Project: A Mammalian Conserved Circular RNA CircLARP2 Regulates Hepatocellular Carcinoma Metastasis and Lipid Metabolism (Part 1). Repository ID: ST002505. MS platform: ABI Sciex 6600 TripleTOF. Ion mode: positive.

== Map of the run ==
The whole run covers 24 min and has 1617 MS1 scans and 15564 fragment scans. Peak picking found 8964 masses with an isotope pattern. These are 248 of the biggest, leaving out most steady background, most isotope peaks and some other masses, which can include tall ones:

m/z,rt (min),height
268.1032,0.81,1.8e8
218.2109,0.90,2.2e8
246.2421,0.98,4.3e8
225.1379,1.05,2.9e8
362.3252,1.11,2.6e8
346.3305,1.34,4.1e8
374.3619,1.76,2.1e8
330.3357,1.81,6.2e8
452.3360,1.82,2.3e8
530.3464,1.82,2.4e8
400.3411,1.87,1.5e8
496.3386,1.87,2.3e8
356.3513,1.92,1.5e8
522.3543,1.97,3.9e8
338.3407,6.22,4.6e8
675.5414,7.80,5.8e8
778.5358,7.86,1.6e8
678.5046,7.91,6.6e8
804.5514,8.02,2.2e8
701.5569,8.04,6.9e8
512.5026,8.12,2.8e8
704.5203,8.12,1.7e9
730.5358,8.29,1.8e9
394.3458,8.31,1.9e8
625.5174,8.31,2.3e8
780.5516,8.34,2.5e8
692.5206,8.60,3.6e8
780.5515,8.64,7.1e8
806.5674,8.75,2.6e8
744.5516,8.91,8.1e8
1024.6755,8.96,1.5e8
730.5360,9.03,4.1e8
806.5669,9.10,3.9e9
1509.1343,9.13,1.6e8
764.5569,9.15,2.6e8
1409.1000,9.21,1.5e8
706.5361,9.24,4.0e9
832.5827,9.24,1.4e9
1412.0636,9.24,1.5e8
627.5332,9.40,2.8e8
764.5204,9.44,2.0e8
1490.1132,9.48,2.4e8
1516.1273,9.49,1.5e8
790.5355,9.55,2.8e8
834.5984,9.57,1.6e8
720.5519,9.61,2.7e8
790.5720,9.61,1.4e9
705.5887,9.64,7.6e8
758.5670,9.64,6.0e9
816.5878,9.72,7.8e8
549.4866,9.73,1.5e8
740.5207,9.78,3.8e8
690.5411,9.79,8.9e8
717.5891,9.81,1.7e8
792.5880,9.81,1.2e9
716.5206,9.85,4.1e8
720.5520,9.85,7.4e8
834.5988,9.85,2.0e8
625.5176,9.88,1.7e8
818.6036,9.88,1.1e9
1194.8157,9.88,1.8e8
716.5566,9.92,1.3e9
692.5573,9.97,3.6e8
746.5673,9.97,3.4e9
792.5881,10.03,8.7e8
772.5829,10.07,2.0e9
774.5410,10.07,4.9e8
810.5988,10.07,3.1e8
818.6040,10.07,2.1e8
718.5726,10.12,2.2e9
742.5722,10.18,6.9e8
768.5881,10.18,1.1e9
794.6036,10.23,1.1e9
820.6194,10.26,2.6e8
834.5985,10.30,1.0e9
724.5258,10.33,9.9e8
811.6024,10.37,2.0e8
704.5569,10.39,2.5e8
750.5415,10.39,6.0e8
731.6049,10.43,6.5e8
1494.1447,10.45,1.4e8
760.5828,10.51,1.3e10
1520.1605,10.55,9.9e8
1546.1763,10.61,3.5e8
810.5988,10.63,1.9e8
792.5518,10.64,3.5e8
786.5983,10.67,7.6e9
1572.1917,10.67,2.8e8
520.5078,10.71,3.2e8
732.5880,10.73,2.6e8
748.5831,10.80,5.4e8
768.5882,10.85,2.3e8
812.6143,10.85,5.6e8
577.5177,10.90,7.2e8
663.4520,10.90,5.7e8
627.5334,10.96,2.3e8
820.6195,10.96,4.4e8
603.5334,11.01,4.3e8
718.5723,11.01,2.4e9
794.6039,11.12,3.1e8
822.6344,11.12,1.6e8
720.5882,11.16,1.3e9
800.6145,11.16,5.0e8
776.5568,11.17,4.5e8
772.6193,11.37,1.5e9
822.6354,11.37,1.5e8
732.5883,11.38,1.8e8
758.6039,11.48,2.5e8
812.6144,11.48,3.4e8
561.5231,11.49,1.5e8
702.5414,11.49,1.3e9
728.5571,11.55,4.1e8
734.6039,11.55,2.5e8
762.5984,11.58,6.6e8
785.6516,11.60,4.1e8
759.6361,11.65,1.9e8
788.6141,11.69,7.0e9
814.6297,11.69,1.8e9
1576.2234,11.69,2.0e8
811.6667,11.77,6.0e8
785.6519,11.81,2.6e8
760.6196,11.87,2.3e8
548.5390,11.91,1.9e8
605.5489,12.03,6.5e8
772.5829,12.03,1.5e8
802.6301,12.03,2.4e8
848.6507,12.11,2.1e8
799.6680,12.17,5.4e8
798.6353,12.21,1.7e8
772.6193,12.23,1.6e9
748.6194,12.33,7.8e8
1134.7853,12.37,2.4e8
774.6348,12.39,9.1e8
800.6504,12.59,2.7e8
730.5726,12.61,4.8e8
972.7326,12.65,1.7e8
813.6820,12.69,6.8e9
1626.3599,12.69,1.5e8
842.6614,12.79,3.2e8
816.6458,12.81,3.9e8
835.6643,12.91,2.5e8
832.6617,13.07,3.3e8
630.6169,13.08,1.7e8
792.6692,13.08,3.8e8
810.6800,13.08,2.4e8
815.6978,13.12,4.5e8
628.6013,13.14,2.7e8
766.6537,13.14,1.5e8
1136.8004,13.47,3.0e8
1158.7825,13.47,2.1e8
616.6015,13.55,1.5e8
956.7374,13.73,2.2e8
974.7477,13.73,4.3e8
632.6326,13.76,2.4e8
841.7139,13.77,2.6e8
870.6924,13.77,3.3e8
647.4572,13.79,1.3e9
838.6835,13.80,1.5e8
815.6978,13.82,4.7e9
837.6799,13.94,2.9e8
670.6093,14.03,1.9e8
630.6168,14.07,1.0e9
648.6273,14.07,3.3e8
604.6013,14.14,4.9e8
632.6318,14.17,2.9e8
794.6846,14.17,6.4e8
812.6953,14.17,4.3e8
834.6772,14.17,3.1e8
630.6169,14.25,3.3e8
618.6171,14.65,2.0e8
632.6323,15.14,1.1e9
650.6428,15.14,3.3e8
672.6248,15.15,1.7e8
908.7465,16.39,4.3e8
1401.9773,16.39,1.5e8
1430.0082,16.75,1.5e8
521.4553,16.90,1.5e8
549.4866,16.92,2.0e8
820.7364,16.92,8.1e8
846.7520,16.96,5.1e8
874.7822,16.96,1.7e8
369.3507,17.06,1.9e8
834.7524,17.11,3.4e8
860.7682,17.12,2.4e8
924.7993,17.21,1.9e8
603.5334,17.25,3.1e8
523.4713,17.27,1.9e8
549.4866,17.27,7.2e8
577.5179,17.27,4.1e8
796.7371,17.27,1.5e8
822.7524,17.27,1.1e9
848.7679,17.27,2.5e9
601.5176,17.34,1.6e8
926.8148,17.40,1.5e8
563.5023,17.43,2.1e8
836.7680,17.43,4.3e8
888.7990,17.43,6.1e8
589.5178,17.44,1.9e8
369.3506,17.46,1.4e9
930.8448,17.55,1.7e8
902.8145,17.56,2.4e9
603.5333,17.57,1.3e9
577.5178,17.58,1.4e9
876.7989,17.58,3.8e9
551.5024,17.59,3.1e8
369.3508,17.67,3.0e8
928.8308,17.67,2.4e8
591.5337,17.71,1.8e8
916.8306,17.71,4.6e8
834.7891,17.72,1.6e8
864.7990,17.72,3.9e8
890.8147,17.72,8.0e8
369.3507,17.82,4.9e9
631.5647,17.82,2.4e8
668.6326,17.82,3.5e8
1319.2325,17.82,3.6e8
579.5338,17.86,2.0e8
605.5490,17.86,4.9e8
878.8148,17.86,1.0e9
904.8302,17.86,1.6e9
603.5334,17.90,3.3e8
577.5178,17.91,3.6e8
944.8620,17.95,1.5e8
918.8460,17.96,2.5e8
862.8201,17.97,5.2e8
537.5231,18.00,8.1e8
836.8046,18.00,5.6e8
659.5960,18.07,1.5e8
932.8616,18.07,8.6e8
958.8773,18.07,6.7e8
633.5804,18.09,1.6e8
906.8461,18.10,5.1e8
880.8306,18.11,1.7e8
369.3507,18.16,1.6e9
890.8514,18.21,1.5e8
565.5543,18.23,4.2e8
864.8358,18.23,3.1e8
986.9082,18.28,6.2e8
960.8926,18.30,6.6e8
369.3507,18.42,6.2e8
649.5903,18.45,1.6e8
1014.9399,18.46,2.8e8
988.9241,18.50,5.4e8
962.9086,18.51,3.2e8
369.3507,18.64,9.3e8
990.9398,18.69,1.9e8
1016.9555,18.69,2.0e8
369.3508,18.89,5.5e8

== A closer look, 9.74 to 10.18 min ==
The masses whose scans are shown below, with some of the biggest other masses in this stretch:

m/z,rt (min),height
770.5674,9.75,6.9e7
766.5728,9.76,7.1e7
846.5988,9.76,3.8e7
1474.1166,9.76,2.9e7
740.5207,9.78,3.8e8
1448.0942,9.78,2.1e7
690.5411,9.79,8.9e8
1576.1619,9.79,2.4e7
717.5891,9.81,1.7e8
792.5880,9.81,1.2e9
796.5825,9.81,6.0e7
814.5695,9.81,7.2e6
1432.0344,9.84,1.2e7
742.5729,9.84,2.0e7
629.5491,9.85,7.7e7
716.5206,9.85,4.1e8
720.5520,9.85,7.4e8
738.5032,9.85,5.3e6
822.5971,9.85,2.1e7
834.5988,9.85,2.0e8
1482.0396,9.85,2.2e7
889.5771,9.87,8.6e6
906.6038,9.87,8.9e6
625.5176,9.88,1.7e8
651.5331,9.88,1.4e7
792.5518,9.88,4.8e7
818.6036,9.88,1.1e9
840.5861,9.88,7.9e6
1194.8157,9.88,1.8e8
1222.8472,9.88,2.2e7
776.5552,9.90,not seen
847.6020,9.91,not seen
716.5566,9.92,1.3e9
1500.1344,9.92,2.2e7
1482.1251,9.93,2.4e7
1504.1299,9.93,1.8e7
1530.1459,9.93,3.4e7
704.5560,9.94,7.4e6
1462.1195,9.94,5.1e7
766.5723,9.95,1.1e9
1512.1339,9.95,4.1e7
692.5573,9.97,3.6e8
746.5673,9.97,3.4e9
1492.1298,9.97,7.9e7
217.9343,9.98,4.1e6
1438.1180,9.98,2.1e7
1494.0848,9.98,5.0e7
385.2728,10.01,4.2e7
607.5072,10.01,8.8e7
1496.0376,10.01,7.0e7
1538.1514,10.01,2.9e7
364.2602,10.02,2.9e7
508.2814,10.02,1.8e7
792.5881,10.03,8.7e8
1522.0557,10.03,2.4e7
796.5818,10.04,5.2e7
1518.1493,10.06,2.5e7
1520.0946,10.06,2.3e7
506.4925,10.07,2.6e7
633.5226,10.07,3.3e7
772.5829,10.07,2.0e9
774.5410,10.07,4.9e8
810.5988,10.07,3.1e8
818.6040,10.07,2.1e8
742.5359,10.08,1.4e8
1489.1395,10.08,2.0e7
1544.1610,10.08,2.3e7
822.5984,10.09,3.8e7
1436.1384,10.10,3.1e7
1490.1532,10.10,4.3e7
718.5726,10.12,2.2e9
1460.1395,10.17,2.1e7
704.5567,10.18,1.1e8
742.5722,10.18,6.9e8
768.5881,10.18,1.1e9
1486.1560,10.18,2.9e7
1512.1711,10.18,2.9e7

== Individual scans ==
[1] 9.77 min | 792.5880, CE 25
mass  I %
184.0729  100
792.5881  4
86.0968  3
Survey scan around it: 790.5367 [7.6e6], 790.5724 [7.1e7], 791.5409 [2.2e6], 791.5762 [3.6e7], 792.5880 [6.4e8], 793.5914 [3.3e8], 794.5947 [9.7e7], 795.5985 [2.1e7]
Probably PC O-38:6, C46H82NO7P, as [M+H]+.
Peak assignments: 792.5881 C46H83NO7P+ precursor; 184.0729 C5H15NO4P+

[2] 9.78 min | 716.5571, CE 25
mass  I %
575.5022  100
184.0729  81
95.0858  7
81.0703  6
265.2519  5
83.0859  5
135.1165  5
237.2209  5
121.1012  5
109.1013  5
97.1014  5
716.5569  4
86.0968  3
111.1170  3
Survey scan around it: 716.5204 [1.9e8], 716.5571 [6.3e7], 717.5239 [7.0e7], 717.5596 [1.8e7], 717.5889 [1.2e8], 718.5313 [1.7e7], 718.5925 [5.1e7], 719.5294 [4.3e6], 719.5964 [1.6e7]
C40H79NO7P+; most likely C40H78NO7P as [M+H]+. No structure assigned. Likely class: Glycerophospholipids. This scan alone may not settle the call. The spectrum may be mixed.
Peak assignments: 716.5569 C40H79NO7P+ precursor; 575.5022 C37H67O4+; 265.2519 C18H33O+; 237.2209 C16H29O+; 184.0729 C5H15NO4P+; 135.1165 C10H15+; 121.1012 C9H13+; 109.1013 C8H13+; 97.1014 C7H13+; 95.0858 C7H11+; 83.0859 C6H11+; 81.0703 C6H9+

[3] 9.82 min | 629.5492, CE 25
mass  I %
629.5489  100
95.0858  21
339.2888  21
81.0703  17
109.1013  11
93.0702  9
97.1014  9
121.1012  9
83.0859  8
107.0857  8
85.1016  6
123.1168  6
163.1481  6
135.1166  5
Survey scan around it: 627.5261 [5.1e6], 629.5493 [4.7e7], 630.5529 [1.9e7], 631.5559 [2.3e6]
Composition C41H73O4+; not identified further. Likely class: Glycerolipids.
Peak assignments: 629.5489 C41H73O4+ precursor; 339.2888 C21H39O3+; 163.1481 C12H19+; 135.1166 C10H15+; 123.1168 C9H15+; 121.1012 C9H13+; 109.1013 C8H13+; 107.0857 C8H11+; 97.1014 C7H13+; 95.0858 C7H11+; 93.0702 C7H9+; 85.1016 C6H13+; 83.0859 C6H11+; 81.0703 C6H9+

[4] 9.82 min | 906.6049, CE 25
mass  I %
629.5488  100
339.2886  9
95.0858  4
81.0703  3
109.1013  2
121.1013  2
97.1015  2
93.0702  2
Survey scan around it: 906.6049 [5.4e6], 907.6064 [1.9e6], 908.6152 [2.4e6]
phosphatidylinositol; PI 38:3; C47H85O13P; [M+NH4]+.
Peak assignments: 629.5488 C41H73O4+; 339.2886 C21H39O3+; 95.0858 C7H11+

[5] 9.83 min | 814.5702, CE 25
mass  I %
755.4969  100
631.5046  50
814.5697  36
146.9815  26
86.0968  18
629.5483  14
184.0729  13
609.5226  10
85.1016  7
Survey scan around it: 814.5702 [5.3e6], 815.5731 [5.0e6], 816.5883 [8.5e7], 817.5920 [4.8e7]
Elutes with scan 1, and the two masses fit one molecule, C46H82NO7P, as [M+H]+ there and [M+Na]+ here. [M+Na]+ of PC O-38:6, C46H82NO7P.
Peak assignments: 814.5697 C46H82NNaO7P+ precursor; 755.4969 C43H73NaO7P+ (loss of C3H9N); 629.5483 C39H74NaO4+; 146.9815 C2H5NaO4P+; 86.0968 C5H12N+; 85.1016 C6H13+

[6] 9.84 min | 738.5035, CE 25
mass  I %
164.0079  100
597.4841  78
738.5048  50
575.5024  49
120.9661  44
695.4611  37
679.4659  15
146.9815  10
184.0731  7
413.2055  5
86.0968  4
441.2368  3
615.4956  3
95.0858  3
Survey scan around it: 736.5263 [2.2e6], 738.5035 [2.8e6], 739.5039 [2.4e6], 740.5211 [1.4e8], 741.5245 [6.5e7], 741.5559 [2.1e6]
Composition C39H74NNaO8P+; not identified further. Likely class: Glycerophospholipids.
Peak assignments: 738.5048 C39H74NNaO8P+ precursor; 695.4611 C37H69NaO8P+ (loss of C2H5N); 679.4659 C37H69NaO7P+ (loss of C2H5NO); 597.4841 C37H66NaO4+; 413.2055 C19H35NaO6P+; 164.0079 C2H8NNaO4P+; 146.9815 C2H5NaO4P+

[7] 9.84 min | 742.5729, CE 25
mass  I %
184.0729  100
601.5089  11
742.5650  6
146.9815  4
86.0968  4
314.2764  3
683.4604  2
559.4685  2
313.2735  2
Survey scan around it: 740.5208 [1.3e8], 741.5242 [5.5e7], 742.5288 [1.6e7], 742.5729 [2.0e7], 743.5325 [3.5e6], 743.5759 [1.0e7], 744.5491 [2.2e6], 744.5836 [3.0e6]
C42H81NO7P+; most likely C42H80NO7P as [M+H]+. No structure assigned.
Peak assignments: 601.5089 C38H67NO4+•; 184.0729 C5H15NO4P+

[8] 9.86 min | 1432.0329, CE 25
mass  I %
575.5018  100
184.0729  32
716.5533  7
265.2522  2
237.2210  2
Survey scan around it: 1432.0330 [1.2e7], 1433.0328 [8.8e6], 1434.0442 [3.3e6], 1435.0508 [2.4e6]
Composition C78H149N2O16P2+; not identified further. This ion alone may not settle the call. Much of the strong signal is not assigned to this ion.

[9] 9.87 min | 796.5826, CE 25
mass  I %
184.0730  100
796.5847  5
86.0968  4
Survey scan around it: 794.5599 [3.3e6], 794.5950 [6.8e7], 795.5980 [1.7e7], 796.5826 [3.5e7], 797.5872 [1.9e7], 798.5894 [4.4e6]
Composition C45H83NO8P+; not identified further.
Peak assignments: 796.5847 C45H83NO8P+ precursor; 184.0730 C5H15NO4P+

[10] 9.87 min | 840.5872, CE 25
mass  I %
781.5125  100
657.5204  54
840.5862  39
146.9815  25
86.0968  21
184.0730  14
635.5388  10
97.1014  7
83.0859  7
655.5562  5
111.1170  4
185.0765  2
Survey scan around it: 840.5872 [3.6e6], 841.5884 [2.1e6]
Probably PC O-40:7, C48H84NO7P, as [M+Na]+.
Peak assignments: 840.5862 C48H84NNaO7P+ precursor; 781.5125 C45H75NaO7P+ (loss of C3H9N); 146.9815 C2H5NaO4P+; 111.1170 C8H15+; 97.1014 C7H13+; 86.0968 C5H12N+; 83.0859 C6H11+

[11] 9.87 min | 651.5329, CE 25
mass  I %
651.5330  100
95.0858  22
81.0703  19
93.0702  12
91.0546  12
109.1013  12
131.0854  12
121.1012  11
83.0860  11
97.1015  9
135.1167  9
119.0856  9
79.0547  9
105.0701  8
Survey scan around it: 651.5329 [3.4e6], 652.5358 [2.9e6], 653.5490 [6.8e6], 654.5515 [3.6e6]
Best ion formula, uncertain: C43H71O4+.
Peak assignments: 651.5330 C43H71O4+ precursor; 135.1167 C10H15+; 131.0854 C10H11+; 121.1012 C9H13+; 119.0856 C9H11+; 109.1013 C8H13+; 105.0701 C8H9+; 97.1015 C7H13+; 95.0858 C7H11+; 93.0702 C7H9+; 91.0546 C7H7+; 83.0860 C6H11+; 81.0703 C6H9+; 79.0547 C6H7+

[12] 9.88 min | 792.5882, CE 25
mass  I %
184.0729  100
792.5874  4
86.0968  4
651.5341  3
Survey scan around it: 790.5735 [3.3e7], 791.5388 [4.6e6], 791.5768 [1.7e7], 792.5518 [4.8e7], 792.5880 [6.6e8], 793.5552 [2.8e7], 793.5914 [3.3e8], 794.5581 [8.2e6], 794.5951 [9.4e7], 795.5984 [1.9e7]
C46H83NO7P+; most likely C46H82NO7P as [M+H]+. No structure assigned. Likely class: Glycerophospholipids.
Peak assignments: 792.5874 C46H83NO7P+ precursor; 184.0729 C5H15NO4P+

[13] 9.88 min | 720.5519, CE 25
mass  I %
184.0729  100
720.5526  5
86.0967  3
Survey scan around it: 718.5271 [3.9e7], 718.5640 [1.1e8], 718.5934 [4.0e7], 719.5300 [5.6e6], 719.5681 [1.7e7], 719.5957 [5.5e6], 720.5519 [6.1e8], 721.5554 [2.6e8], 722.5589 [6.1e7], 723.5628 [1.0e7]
Composition C39H79NO8P+; not identified further. Likely class: Glycerophospholipids.
Peak assignments: 720.5526 C39H79NO8P+ precursor; 184.0729 C5H15NO4P+

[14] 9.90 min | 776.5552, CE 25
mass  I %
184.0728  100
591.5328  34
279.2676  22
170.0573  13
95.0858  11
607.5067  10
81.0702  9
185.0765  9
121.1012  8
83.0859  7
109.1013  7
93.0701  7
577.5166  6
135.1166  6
The ion is best explained as C45H79NO7P+.
Peak assignments: 607.5067 C34H72O6P+; 279.2676 C19H35O+; 184.0728 C5H15NO4P+; 170.0573 C4H13NO4P+; 135.1166 C10H15+; 121.1012 C9H13+; 109.1013 C8H13+; 95.0858 C7H11+; 93.0701 C7H9+; 83.0859 C6H11+; 81.0702 C6H9+

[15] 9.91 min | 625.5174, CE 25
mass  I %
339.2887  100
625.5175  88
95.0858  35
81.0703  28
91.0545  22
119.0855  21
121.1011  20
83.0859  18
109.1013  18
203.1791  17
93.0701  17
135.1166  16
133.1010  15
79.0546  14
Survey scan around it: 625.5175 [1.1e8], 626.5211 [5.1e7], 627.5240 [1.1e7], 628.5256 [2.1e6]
C41H69O4+; most likely C41H70O5 as [M+H-H2O]+. No structure assigned. Likely class: Glycerolipids.
Peak assignments: 625.5175 C41H69O4+ precursor; 339.2887 C21H39O3+; 203.1791 C15H23+; 135.1166 C10H15+; 133.1010 C10H13+; 121.1011 C9H13+; 119.0855 C9H11+; 109.1013 C8H13+; 95.0858 C7H11+; 93.0701 C7H9+; 91.0545 C7H7+; 83.0859 C6H11+; 81.0703 C6H9+; 79.0546 C6H7+

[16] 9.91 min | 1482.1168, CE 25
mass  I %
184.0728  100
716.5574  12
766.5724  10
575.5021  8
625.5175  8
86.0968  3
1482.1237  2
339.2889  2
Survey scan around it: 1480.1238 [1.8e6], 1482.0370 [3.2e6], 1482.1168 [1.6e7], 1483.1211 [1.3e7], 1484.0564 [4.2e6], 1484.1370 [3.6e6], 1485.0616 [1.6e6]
Best ion formula, uncertain: C82H160N2NaO14P2+.

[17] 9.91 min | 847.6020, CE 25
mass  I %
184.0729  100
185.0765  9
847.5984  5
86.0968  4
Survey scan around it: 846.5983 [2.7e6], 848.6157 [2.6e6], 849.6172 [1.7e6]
Best ion formula, uncertain: C49H85NO8P+.

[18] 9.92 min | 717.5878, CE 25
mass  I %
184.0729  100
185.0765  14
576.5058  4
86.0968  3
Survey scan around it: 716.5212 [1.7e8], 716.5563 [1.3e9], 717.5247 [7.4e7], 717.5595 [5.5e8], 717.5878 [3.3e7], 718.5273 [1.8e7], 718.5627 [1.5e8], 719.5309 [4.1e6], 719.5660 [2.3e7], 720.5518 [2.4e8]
C40H82N2O6P+; most likely C40H81N2O6P as [M+H]+. No structure assigned.
Peak assignments: 184.0729 C5H15NO4P+

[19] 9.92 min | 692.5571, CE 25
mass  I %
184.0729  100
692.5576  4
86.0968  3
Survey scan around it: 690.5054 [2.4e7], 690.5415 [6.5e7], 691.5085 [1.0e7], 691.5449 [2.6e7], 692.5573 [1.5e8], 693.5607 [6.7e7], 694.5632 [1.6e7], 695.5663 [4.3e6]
[M+H]+ of PC O-30:0, C38H78NO7P.
Peak assignments: 692.5576 C38H79NO7P+ precursor; 184.0729 C5H15NO4P+

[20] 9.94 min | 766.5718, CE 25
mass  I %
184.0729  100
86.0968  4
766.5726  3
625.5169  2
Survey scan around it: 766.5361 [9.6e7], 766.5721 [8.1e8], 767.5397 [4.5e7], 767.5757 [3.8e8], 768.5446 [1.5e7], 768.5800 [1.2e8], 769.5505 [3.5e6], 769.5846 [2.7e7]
Lipid: PC O-36:5 (C44H80NO7P, [M+H]+). Only the total of carbons and double bonds is known.
Peak assignments: 766.5726 C44H81NO7P+ precursor; 184.0729 C5H15NO4P+; 86.0968 C5H12N+

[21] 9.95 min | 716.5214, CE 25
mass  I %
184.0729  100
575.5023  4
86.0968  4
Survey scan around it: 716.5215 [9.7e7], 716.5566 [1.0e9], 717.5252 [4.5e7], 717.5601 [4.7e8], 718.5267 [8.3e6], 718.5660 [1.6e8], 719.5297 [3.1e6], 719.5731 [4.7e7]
C39H75NO8P+; most likely C39H74NO8P as [M+H]+. No structure assigned. Likely class: Glycerophospholipids.
Peak assignments: 184.0729 C5H15NO4P+

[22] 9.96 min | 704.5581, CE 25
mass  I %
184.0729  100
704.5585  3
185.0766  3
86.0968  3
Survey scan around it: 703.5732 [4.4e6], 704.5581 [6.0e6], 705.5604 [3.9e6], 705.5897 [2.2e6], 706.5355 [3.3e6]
Probably PC O-31:1, C39H78NO7P, as [M+H]+.
Peak assignments: 704.5585 C39H79NO7P+ precursor; 184.0729 C5H15NO4P+

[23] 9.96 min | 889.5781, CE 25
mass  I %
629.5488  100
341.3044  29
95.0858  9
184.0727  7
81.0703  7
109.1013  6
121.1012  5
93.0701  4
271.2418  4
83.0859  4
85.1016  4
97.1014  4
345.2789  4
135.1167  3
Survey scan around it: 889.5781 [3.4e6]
Appears at about the same time as scan 4, and together they fit one molecule, C47H85O13P, as [M+NH4]+ there and [M+H]+ here. A weak lead: PI 38:3, C47H85O13P, [M+H]+.
Peak assignments: 629.5488 C41H73O4+; 341.3044 C21H41O3+; 271.2418 C20H31+; 121.1012 C9H13+; 109.1013 C8H13+; 95.0858 C7H11+; 93.0701 C7H9+; 83.0859 C6H11+; 81.0703 C6H9+

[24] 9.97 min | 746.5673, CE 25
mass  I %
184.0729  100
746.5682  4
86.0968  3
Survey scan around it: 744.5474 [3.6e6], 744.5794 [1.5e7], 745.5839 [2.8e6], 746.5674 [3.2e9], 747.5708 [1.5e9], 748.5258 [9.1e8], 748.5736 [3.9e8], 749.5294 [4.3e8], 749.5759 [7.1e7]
C41H81NO8P+; most likely C41H80NO8P as [M+H]+. No structure assigned.
Peak assignments: 746.5682 C41H81NO8P+ precursor; 184.0729 C5H15NO4P+

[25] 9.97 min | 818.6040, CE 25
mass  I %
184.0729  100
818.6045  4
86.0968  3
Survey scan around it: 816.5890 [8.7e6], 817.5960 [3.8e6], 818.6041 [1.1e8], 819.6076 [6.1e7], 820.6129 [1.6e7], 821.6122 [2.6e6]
Comes out with scan 10, and the two masses fit one molecule, C48H84NO7P, as [M+Na]+ there and [M+H]+ here. That would make the ion C48H85NO7P+.
Peak assignments: 818.6045 C48H85NO7P+ precursor; 184.0729 C5H15NO4P+

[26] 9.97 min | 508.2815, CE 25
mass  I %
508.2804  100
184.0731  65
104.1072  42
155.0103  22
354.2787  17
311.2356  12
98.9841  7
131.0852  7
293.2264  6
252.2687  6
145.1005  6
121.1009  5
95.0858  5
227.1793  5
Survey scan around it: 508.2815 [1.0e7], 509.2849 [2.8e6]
Probably LPE 22:6, C27H44NO7P, as [M+H-H2O]+.
Peak assignments: 508.2804 C27H43NO6P+ precursor; 354.2787 C24H36NO+; 311.2356 C15H36O4P+; 293.2264 C22H29+; 252.2687 C17H34N+; 227.1793 C17H23+; 184.0731 C5H15NO4P+; 155.0103 C3H8O5P+; 145.1005 C11H13+; 131.0852 C10H11+; 121.1009 C9H13+; 104.1072 C5H14NO+; 98.9841 H4O4P+; 95.0858 C7H11+

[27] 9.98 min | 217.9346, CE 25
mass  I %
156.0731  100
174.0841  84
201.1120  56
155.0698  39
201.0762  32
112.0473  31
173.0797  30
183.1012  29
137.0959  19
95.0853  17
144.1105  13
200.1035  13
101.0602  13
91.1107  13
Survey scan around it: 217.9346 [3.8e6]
Unknown.

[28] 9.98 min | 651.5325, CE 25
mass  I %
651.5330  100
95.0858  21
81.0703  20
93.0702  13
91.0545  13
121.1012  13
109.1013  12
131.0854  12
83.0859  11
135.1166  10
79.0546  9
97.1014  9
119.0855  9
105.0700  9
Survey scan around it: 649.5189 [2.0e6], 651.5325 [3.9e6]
Best ion formula, uncertain: C43H71O4+.
Peak assignments: 651.5330 C43H71O4+ precursor; 135.1166 C10H15+; 131.0854 C10H11+; 121.1012 C9H13+; 119.0855 C9H11+; 109.1013 C8H13+; 105.0700 C8H9+; 97.1014 C7H13+; 95.0858 C7H11+; 93.0702 C7H9+; 91.0545 C7H7+; 83.0859 C6H11+; 81.0703 C6H9+; 79.0546 C6H7+

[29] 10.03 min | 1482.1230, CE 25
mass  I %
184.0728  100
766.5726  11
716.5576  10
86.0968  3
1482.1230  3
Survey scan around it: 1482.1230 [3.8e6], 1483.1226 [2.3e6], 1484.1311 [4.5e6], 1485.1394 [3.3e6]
Best ion formula, uncertain: C82H160N2NaO14P2+.

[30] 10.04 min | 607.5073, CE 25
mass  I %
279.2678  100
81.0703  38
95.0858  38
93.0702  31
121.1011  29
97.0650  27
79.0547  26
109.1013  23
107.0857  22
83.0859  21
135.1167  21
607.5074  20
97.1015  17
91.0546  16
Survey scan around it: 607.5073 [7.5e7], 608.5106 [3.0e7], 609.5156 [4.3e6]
Best ion formula, uncertain: C41H67O3+.
Peak assignments: 607.5074 C41H67O3+ precursor; 279.2678 C19H35O+; 135.1167 C10H15+; 121.1011 C9H13+; 109.1013 C8H13+; 107.0857 C8H11+; 97.1015 C7H13+; 97.0650 C6H9O+; 95.0858 C7H11+; 93.0702 C7H9+; 91.0546 C7H7+; 83.0859 C6H11+; 81.0703 C6H9+; 79.0547 C6H7+

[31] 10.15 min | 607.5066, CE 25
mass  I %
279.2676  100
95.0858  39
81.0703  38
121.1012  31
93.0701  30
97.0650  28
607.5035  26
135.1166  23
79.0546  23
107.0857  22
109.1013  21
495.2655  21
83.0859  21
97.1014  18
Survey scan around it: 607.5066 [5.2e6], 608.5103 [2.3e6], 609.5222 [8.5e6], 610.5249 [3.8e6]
Best ion formula, uncertain: C41H67O3+.
Peak assignments: 607.5035 C41H67O3+ precursor; 279.2676 C19H35O+; 135.1166 C10H15+; 121.1012 C9H13+; 109.1013 C8H13+; 107.0857 C8H11+; 97.1014 C7H13+; 97.0650 C6H9O+; 95.0858 C7H11+; 93.0701 C7H9+; 83.0859 C6H11+; 81.0703 C6H9+; 79.0546 C6H7+

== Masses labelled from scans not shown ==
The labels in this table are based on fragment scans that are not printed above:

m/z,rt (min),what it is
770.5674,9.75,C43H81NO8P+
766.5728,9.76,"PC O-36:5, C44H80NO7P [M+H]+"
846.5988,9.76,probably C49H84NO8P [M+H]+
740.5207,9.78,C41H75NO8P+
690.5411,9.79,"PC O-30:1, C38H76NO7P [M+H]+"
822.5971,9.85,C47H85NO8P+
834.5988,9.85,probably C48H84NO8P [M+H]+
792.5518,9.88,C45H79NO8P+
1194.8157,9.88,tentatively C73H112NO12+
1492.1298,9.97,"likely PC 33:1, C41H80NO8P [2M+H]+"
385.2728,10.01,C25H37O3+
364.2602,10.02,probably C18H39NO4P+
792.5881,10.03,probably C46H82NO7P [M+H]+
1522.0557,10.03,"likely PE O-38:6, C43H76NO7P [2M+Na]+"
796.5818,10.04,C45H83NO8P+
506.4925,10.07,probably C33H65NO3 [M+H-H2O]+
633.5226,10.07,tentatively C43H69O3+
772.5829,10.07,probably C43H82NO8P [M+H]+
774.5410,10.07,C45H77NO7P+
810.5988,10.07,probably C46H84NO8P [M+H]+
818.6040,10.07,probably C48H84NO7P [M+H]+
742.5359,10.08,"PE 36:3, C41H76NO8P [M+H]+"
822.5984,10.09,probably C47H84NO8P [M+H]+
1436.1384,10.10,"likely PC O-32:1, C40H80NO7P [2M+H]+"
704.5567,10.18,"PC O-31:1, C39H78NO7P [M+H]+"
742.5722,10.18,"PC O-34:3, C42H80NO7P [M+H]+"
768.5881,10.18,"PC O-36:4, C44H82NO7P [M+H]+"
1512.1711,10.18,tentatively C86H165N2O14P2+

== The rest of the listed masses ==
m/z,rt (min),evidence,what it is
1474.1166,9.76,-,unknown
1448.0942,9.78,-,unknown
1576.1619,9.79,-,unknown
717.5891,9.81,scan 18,probably C40H81N2O6P [M+H]+
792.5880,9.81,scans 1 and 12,"likely PC O-38:6, C46H82NO7P [M+H]+"
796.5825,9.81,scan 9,C45H83NO8P+
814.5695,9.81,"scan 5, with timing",probably [M+Na]+ of the molecule that gives 792.5880 (likely PC O-38:6)
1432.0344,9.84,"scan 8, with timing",probably [2M+H]+ of the molecule that gives 716.5206 (C39H74NO8P)
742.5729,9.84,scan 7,probably C42H80NO7P [M+H]+
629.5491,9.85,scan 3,C41H73O4+
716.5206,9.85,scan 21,probably C39H74NO8P [M+H]+
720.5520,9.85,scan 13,C39H79NO8P+
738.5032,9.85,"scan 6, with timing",probably [M+Na]+ of the molecule that gives 716.5206 (C39H74NO8P)
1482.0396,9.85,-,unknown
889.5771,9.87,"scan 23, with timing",probably [M+H]+ of the molecule that gives 906.6038 (PI 38:3)
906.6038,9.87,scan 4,"PI 38:3, C47H85O13P [M+NH4]+"
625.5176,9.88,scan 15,probably C41H70O5 [M+H-H2O]+
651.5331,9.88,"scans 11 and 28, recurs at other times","tentatively C43H71O4+ (perhaps background, or a peak's tail)"
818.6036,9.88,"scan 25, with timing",probably [M+H]+ of the molecule that gives 840.5861 (likely PC O-40:7)
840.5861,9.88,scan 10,"likely PC O-40:7, C48H84NO7P [M+Na]+"
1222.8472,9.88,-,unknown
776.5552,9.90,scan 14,"C45H79NO7P+ (not in the survey scan, so doubtful)"
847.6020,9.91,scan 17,"perhaps an isotope peak of C49H85NO8P+ (not in the survey scan, so doubtful)"
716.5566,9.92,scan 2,probably C40H78NO7P [M+H]+ (the spectrum may be mixed)
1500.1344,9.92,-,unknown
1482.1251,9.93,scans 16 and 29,tentatively C82H160N2NaO14P2+
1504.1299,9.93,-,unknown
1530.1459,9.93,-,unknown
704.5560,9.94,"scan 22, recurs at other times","likely PC O-31:1, C39H78NO7P [M+H]+ (perhaps background, or a peak's tail)"
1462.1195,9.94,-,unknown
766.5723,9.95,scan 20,"PC O-36:5, C44H80NO7P [M+H]+"
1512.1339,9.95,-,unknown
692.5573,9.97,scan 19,"PC O-30:0, C38H78NO7P [M+H]+"
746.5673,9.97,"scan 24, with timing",probably [M+H]+ of the molecule that gives 1492.1298 (likely PC 33:1)
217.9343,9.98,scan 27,unknown
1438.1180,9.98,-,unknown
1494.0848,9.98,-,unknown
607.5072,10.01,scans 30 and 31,tentatively C41H67O3+
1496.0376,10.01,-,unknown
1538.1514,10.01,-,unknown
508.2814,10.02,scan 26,"likely LPE 22:6, C27H44NO7P [M+H-H2O]+"
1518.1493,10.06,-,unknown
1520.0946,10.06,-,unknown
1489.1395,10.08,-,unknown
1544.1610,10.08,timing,probably [2M+H]+ of the molecule that gives 772.5829 (C43H82NO8P)
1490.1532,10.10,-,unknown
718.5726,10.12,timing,probably [M+H]+ of the molecule that gives 1436.1384 (likely PC O-32:1)
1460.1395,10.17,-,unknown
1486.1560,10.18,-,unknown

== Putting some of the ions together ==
- At 9.81 min, 2 masses probably come from one molecule, likely PC O-38:6 (C46H82NO7P): 792.5880 [M+H]+ and 814.5695 [M+Na]+.
- At 9.85 min, 3 masses probably come from one molecule, C39H74NO8P: 716.5206 [M+H]+, 738.5032 [M+Na]+ and 1432.0344 [2M+H]+.
- At 9.87 min, 2 masses probably come from one molecule, PI 38:3 (C47H85O13P): 906.6038 [M+NH4]+ and 889.5771 [M+H]+.
- At 9.88 min, 2 masses probably come from one molecule, likely PC O-40:7 (C48H84NO7P): 840.5861 [M+Na]+ and 818.6036 [M+H]+.
- At 9.97 min, 2 masses probably come from one molecule, likely PC 33:1 (C41H80NO8P): 1492.1298 [2M+H]+ and 746.5673 [M+H]+.
- At 10.07 min, 2 masses probably come from one molecule, C43H82NO8P: 772.5829 [M+H]+ and 1544.1610 [2M+H]+.
- At 10.10 min, 2 masses probably come from one molecule, likely PC O-32:1 (C40H80NO7P): 1436.1384 [2M+H]+ and 718.5726 [M+H]+.